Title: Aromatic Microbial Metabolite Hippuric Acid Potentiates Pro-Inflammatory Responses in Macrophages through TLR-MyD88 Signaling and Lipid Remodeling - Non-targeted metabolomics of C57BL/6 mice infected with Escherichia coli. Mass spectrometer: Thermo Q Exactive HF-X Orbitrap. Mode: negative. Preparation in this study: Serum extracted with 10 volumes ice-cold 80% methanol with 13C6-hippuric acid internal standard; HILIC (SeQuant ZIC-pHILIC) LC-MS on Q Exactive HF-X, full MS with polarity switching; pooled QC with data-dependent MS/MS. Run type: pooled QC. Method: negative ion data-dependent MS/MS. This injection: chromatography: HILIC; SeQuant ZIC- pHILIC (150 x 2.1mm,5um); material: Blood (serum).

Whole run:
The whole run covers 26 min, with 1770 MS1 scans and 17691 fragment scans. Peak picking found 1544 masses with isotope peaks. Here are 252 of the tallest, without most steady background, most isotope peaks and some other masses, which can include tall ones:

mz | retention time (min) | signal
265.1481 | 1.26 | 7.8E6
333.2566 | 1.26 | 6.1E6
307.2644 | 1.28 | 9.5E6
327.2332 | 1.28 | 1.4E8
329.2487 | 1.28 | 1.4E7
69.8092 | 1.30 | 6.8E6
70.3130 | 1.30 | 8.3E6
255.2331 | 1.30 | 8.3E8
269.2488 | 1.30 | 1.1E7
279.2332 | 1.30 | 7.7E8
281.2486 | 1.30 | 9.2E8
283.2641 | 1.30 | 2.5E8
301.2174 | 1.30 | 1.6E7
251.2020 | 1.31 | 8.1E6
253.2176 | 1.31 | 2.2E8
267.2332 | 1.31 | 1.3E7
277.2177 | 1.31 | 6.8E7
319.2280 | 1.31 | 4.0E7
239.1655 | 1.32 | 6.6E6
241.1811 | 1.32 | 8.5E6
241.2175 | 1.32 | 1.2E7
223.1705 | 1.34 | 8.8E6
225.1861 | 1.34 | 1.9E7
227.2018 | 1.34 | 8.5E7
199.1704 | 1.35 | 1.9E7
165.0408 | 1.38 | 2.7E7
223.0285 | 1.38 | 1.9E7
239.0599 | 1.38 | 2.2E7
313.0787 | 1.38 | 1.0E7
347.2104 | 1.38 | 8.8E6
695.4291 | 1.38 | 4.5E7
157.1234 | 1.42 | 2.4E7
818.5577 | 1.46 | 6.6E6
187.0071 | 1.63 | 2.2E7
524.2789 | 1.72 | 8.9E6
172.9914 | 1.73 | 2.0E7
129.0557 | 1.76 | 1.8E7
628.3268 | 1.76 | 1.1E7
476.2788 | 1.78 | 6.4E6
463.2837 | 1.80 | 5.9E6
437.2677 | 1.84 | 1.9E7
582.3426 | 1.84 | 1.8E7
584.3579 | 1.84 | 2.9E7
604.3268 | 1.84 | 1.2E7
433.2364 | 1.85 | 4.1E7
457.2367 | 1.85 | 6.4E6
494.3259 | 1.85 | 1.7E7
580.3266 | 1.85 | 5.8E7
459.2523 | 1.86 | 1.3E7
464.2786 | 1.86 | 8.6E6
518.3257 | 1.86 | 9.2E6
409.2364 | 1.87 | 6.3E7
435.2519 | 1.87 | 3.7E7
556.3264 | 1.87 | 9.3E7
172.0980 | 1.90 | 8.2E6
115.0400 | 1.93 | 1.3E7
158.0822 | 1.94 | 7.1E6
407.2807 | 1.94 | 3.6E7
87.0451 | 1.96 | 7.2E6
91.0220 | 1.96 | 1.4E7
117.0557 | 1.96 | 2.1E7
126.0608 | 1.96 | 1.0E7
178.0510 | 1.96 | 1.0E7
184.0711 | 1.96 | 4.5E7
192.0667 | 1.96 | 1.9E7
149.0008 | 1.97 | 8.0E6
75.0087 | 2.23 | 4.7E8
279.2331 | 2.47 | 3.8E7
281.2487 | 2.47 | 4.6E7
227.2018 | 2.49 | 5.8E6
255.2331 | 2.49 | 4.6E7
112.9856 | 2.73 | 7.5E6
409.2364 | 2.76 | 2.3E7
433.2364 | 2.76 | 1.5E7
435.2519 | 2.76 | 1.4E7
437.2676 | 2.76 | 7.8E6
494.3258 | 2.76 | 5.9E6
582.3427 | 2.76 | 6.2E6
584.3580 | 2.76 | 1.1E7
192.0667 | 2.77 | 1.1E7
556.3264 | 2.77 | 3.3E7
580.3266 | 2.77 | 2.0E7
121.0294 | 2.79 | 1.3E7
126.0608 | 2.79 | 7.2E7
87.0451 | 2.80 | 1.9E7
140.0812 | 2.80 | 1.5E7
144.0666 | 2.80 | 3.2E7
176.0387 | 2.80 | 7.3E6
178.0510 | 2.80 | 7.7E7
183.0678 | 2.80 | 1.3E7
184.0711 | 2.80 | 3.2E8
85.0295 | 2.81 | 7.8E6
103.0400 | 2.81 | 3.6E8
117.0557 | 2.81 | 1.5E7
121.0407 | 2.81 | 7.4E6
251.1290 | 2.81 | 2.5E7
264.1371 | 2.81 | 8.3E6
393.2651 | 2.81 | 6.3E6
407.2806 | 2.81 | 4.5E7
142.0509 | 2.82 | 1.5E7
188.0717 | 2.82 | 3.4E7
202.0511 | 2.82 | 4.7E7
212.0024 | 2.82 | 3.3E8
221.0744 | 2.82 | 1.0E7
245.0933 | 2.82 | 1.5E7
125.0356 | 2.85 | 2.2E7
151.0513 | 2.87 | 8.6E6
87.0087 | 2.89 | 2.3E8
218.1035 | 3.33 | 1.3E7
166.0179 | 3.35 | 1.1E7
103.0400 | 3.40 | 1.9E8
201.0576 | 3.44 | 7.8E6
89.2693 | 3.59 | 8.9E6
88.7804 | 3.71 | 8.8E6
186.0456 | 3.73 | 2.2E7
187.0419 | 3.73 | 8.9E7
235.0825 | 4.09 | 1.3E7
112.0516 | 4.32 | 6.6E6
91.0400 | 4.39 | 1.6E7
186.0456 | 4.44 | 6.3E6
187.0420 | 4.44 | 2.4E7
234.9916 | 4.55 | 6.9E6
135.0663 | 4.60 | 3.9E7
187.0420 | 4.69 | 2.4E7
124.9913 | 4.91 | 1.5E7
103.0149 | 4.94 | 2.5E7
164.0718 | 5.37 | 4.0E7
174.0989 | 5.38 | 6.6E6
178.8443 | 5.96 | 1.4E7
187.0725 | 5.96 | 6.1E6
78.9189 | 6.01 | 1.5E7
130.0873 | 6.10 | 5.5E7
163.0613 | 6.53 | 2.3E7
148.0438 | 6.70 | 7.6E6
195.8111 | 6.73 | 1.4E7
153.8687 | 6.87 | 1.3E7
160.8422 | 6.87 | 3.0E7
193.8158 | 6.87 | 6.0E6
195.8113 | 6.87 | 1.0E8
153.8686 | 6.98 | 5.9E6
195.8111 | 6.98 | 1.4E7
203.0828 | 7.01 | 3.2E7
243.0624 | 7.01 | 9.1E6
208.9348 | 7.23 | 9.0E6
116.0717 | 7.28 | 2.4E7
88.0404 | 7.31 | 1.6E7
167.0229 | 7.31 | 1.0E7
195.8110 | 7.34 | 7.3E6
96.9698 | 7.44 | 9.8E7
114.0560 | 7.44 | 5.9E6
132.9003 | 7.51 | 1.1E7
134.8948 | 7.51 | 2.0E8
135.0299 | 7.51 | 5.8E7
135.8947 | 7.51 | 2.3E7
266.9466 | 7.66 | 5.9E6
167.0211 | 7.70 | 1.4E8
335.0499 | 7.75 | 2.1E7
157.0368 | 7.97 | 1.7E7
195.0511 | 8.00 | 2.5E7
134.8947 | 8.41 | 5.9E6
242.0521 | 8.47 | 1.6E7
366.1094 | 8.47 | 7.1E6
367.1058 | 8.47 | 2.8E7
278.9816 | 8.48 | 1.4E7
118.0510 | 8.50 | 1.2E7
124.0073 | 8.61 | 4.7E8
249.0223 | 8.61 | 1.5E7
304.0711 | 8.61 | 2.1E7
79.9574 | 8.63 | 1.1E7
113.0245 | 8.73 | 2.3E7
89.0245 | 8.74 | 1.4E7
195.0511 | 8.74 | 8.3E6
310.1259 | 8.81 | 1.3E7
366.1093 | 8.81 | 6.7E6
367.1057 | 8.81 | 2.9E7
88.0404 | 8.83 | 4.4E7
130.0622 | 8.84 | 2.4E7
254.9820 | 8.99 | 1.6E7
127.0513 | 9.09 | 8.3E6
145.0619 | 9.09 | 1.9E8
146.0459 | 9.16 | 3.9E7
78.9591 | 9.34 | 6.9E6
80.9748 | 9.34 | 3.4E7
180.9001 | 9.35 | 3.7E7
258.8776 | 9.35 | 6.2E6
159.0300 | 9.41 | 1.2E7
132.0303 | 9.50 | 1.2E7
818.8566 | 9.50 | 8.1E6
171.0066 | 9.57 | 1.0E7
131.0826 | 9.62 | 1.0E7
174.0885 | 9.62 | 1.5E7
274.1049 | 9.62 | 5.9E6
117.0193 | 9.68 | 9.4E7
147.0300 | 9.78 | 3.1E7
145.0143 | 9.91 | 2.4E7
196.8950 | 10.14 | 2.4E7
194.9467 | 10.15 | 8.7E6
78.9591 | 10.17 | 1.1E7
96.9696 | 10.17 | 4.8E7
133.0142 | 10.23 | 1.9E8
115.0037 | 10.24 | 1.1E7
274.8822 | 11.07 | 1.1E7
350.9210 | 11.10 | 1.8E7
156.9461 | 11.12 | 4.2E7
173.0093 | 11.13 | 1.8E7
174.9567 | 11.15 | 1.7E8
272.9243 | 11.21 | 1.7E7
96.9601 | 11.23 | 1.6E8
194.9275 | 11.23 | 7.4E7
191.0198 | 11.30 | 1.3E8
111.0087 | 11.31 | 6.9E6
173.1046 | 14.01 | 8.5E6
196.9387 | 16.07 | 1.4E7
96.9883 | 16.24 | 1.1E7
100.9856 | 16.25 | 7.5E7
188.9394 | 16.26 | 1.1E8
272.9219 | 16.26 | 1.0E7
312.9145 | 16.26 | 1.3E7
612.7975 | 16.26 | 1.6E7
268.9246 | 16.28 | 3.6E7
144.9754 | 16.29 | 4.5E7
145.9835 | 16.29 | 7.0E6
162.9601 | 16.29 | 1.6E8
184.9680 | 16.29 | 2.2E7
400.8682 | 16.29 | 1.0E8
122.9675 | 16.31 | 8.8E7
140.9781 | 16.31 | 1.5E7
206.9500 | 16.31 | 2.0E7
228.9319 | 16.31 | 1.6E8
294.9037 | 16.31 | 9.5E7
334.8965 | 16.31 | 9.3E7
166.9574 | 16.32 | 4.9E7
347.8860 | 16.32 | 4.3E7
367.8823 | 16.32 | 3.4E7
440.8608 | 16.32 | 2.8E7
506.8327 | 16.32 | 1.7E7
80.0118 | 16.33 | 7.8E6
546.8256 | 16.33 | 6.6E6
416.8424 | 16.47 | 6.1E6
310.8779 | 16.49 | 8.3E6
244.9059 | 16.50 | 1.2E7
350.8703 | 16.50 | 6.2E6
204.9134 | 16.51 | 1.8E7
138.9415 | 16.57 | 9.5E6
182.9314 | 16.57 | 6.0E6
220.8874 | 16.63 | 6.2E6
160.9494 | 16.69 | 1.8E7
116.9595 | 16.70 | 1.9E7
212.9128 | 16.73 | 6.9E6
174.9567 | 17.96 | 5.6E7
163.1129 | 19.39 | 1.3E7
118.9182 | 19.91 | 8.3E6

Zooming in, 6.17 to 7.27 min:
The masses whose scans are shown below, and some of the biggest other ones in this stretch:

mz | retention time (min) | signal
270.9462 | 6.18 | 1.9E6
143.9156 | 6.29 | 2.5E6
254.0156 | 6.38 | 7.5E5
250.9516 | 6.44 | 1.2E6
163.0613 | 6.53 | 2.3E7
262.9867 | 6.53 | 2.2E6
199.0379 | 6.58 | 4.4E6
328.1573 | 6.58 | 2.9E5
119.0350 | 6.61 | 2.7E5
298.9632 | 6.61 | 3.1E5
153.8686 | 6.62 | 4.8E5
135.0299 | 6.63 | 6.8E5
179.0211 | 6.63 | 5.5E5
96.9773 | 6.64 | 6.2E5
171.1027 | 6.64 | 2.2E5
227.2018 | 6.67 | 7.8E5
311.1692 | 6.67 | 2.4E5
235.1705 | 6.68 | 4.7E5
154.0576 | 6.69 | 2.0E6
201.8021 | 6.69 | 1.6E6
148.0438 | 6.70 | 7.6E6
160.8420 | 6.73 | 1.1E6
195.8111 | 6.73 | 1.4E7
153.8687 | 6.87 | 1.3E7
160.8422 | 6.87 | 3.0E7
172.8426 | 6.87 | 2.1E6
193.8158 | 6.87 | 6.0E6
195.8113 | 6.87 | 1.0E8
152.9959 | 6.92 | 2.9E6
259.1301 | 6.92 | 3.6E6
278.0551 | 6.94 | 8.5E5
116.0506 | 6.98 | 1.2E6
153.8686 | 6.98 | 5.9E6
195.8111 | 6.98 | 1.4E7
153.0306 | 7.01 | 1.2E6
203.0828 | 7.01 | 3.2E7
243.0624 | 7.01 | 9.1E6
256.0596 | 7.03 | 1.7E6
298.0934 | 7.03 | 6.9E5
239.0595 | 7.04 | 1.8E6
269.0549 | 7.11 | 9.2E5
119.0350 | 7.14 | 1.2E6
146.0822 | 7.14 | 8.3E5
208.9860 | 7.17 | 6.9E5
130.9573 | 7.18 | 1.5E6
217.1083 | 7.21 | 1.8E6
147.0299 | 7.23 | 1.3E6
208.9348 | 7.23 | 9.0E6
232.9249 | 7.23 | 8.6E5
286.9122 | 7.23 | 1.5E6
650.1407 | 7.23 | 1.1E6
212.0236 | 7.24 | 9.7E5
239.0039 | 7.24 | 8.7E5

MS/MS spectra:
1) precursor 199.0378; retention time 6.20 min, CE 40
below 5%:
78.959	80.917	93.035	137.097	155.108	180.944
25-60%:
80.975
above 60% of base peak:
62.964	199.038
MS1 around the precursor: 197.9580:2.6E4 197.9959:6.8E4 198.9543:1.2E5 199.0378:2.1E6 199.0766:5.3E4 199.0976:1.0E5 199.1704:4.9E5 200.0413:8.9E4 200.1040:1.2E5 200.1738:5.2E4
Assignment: Tentative composition C5H12O6P-. Confidence 0.69.
Ranked candidates for C5H13O6P [M-H]-: OCC(CO)(CO)COP(O)O 24%; not listed 76%
Peaks: 199.038: C5H12O6P- (precursor); 80.975: H2O3P- (loss of C5H10O3)

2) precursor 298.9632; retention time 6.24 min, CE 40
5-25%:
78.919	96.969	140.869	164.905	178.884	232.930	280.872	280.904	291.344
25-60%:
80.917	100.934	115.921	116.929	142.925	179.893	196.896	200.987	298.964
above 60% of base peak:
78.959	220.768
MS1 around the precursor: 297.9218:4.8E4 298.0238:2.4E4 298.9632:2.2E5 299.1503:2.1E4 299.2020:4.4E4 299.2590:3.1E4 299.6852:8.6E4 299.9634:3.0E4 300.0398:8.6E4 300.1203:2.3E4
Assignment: Likely inorganic or metal-containing ion. Confidence 0.80.

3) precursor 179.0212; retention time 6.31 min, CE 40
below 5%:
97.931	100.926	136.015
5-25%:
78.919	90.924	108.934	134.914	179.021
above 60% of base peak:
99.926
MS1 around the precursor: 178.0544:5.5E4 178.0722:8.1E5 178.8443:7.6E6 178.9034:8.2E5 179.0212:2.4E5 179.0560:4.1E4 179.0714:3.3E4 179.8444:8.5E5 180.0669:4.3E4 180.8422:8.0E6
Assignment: Likely inorganic or metal-containing ion. Confidence 0.80. The spectrum may be mixed.

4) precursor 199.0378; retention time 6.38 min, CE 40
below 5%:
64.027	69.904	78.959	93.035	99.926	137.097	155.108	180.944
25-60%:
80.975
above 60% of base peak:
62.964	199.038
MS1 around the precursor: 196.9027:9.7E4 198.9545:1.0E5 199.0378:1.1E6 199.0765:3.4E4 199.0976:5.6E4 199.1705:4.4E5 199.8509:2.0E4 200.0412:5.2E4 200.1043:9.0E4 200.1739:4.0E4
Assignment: Tentative composition C5H12O6P-. Confidence 0.69.
Ranked candidates for C5H13O6P [M-H]-: OCC(CO)(CO)COP(O)O 24%; not listed 76%
Peaks: 199.038: C5H12O6P- (precursor); 80.975: H2O3P- (loss of C5H10O3); 78.959: O3P- (loss of C5H12O3)

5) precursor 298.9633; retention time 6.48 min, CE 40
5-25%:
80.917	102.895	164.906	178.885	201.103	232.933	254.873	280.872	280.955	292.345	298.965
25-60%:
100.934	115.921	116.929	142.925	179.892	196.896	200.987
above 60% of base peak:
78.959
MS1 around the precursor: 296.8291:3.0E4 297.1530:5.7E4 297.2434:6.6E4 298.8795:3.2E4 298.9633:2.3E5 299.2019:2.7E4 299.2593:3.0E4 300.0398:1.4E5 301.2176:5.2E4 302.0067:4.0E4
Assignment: Likely inorganic or metal-containing ion. Confidence 0.80.

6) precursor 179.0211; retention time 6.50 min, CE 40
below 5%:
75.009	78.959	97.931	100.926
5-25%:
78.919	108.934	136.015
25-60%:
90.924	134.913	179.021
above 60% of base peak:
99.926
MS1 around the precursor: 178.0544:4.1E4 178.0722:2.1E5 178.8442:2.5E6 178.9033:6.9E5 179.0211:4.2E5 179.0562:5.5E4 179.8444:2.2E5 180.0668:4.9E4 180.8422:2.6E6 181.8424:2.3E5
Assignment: Likely inorganic or metal-containing ion. Confidence 0.80. The spectrum may be mixed.

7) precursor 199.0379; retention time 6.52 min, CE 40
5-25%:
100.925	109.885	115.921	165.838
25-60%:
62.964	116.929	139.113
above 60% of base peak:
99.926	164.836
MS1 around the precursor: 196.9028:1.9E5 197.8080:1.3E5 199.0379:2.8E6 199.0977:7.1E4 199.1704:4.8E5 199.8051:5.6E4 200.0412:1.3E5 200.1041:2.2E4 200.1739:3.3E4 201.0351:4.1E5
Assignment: Composition C5H12O6P-; not identified further. A better scan would help confirm this. Much of the strong signal is not assigned to this ion.

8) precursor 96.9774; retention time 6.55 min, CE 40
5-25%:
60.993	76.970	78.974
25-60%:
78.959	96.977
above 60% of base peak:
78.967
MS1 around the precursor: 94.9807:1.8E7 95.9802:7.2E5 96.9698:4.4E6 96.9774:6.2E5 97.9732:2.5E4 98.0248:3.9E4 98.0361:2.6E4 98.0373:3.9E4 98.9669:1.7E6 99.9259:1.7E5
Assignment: Likely inorganic or metal-containing ion. Confidence 0.80. The spectrum may be mixed.

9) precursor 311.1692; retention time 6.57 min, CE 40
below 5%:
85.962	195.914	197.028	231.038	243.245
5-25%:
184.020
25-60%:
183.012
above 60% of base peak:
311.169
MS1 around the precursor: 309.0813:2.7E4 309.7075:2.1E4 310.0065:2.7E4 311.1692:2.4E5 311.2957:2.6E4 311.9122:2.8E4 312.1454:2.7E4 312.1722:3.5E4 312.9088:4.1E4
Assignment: Likely formula C17H28O3S ([M-H]-, ion C17H27O3S-). Confidence 0.97.
Ranked candidates for C17H28O3S [M-H]-: 4-undecan-3-ylbenzenesulfonic acid, CCCCCCCCC(CC)c1ccc(S(=O)(=O)O)cc1 13%; 4-undecan-6-ylbenzenesulfonic acid, CCCCCC(CCCCC)c1ccc(S(=O)(=O)O)cc1 11%; C11-LAS, CCCCCCC(CCCC)c1ccc(S(=O)(=O)O)cc1 7%; 4-undecan-2-ylbenzenesulfonic acid, CCCCCCCCCC(C)c1ccc(S(=O)(=O)O)cc1 7%; not listed 62%
Peaks: 311.169: C17H27O3S- (precursor); 197.028: C9H9O3S- (loss of C8H18); 184.020: C8H8O3S-•; 183.012: C8H7O3S- (loss of C9H20)

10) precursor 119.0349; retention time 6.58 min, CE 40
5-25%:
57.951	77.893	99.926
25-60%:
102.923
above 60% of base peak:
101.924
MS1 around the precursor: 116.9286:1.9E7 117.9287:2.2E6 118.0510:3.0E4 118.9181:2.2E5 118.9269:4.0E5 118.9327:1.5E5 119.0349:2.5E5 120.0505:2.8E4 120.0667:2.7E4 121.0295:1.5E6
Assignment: Likely inorganic or metal-containing ion. Confidence 0.80. The spectrum may be mixed.

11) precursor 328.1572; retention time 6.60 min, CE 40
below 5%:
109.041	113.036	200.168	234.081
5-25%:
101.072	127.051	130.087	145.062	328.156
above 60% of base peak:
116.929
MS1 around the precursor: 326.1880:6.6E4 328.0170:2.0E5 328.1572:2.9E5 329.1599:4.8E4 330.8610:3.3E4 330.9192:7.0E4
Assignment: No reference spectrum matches. No formula scored well.

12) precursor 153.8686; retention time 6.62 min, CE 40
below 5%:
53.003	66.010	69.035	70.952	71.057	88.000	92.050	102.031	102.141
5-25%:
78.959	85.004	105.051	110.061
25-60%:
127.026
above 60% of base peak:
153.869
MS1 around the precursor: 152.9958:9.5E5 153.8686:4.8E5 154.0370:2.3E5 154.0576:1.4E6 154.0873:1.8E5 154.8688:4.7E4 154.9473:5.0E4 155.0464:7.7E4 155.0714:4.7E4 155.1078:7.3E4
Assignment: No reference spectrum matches. No formula scored well. The spectrum may be mixed.

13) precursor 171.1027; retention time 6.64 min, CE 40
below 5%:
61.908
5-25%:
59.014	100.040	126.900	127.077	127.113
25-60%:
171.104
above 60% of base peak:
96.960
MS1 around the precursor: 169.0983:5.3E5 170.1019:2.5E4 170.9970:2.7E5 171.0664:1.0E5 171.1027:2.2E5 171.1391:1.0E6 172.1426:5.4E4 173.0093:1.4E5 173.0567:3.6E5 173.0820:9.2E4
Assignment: Tentative composition C9H15O3-. The spectrum may be mixed.

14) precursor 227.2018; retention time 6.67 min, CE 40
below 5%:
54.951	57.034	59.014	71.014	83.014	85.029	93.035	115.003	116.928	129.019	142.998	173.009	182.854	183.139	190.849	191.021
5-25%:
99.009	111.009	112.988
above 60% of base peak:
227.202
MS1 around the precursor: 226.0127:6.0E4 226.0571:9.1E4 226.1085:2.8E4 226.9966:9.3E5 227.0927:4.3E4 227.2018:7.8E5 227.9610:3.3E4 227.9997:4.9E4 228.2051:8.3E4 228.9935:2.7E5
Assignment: Likely formula C14H28O2 ([M-H]-, ion C14H27O2-). The spectrum may be mixed.

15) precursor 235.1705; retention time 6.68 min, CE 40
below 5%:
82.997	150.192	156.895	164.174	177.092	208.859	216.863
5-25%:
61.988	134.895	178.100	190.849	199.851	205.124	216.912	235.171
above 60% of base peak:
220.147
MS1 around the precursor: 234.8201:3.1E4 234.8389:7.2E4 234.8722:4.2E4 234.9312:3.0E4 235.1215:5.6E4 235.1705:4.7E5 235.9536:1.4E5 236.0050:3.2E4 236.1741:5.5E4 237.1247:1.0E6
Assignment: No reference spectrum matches. Tentative formulas, best first: C15H23O2- 0.83. Top candidate: [M-H]- of C15H24O2.

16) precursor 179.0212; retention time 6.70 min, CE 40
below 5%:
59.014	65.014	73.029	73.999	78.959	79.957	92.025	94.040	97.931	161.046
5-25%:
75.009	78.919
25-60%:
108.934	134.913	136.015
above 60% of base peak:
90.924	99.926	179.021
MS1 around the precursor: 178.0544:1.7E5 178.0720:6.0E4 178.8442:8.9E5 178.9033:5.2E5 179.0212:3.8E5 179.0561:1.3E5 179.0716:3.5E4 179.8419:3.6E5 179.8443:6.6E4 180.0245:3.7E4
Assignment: Likely inorganic or metal-containing ion. Confidence 0.80. The spectrum may be mixed.

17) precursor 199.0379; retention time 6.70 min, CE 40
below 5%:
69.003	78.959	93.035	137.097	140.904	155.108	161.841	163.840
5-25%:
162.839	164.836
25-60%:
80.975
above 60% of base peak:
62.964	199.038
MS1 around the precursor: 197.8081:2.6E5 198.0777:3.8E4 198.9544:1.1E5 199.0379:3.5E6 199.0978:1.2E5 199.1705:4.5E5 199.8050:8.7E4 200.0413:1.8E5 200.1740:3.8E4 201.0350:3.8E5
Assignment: Likely formula C5H13O6P ([M-H]-, ion C5H12O6P-). Confidence 0.73.
Ranked candidates for C5H13O6P [M-H]-: OCC(CO)(CO)COP(O)O 18%; [(2R,3S)-2,3,4-trihydroxypentyl] dihydrogen phosphite, CC(O)C(O)C(O)COP(O)O 6%; not listed 76%
Peaks: 199.038: C5H12O6P- (precursor); 80.975: H2O3P- (loss of C5H10O3)

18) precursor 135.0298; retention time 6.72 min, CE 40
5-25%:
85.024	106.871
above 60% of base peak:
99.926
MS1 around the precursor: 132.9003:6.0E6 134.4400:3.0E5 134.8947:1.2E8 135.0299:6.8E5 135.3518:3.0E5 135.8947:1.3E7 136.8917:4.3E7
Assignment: Tentative composition C4H7O5-. The spectrum may be mixed.

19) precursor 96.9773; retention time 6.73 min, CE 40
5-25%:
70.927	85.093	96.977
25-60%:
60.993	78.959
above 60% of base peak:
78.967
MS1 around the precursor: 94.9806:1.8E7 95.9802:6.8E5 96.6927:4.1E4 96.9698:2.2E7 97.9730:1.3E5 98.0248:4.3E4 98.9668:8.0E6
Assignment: Likely inorganic or metal-containing ion. Confidence 0.65. The spectrum may be mixed.

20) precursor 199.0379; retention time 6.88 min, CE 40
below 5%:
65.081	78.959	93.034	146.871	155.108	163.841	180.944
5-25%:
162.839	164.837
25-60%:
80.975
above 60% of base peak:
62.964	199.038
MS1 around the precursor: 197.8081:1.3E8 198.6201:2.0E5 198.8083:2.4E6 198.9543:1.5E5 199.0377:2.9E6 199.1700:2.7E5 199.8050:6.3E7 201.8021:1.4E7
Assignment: Likely formula C5H13O6P ([M-H]-, ion C5H12O6P-). Confidence 0.72. The spectrum may be mixed.
Ranked candidates for C5H13O6P [M-H]-: OCC(CO)(CO)COP(O)O 18%; [(2R,3S)-2,3,4-trihydroxypentyl] dihydrogen phosphite, CC(O)C(O)C(O)COP(O)O 6%; not listed 76%
Peaks: 199.038: C5H12O6P- (precursor); 80.975: H2O3P- (loss of C5H10O3); 78.959: O3P- (loss of C5H12O3)

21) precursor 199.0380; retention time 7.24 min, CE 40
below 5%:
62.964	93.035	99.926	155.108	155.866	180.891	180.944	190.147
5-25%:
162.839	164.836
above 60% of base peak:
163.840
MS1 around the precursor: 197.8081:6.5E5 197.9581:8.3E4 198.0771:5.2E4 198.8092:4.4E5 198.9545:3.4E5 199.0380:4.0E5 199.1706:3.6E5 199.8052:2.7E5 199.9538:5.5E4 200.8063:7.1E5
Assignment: Likely inorganic or metal-containing ion. Confidence 0.80. The spectrum may be mixed.

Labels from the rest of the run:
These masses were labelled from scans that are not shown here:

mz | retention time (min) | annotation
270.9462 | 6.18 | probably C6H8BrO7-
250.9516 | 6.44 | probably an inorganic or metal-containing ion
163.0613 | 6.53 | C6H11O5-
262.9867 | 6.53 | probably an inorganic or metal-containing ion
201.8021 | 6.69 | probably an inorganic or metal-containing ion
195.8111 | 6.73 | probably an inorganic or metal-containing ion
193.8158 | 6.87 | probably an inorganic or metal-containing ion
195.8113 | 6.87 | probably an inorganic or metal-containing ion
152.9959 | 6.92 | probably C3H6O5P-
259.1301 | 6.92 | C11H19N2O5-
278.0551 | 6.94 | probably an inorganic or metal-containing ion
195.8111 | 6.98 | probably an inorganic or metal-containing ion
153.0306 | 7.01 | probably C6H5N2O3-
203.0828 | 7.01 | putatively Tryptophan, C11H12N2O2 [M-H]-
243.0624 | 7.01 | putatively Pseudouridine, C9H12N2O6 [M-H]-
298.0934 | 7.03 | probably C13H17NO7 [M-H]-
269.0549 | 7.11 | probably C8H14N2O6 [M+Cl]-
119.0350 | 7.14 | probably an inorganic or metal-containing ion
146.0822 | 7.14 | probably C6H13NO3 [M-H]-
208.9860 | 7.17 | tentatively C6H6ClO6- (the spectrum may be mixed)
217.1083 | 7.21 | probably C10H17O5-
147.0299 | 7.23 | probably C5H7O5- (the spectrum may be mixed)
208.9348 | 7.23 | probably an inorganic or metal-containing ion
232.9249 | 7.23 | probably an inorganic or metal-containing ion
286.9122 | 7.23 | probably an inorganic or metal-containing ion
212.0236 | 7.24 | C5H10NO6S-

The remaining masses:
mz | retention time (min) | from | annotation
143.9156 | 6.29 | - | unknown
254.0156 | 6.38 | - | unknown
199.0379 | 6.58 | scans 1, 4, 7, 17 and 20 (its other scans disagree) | probably C5H13O6P [M-H]-
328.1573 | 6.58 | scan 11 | unknown
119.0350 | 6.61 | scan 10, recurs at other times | probably an inorganic or metal-containing ion (perhaps background, or a peak's tail)
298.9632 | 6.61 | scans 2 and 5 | probably an inorganic or metal-containing ion
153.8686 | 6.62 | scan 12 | unknown
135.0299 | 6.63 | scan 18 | tentatively C4H7O5- (the spectrum may be mixed)
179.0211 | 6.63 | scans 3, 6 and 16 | probably an inorganic or metal-containing ion
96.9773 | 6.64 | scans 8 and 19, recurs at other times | probably an inorganic or metal-containing ion (perhaps background, or a peak's tail)
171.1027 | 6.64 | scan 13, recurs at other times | tentatively C9H15O3- (the spectrum may be mixed) (perhaps background, or a peak's tail)
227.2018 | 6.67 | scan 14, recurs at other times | probably C14H28O2 [M-H]- (the spectrum may be mixed) (perhaps background, or a peak's tail)
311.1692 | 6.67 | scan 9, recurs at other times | probably C17H28O3S [M-H]- (perhaps background, or a peak's tail)
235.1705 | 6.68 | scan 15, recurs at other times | unknown (perhaps background, or a peak's tail)
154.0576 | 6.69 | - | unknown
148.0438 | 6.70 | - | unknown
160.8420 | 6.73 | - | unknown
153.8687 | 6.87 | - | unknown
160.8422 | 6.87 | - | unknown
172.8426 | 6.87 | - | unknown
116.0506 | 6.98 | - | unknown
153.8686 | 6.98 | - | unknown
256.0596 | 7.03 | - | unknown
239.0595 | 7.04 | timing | probably [M+Cl]- of the molecule that gives 203.0828 (putatively Tryptophan)
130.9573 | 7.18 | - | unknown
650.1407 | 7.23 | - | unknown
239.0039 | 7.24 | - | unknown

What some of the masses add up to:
- At 7.01 min, 2 masses probably come from one molecule, putatively Tryptophan (C11H12N2O2): 203.0828 [M-H]- and 239.0595 [M+Cl]-.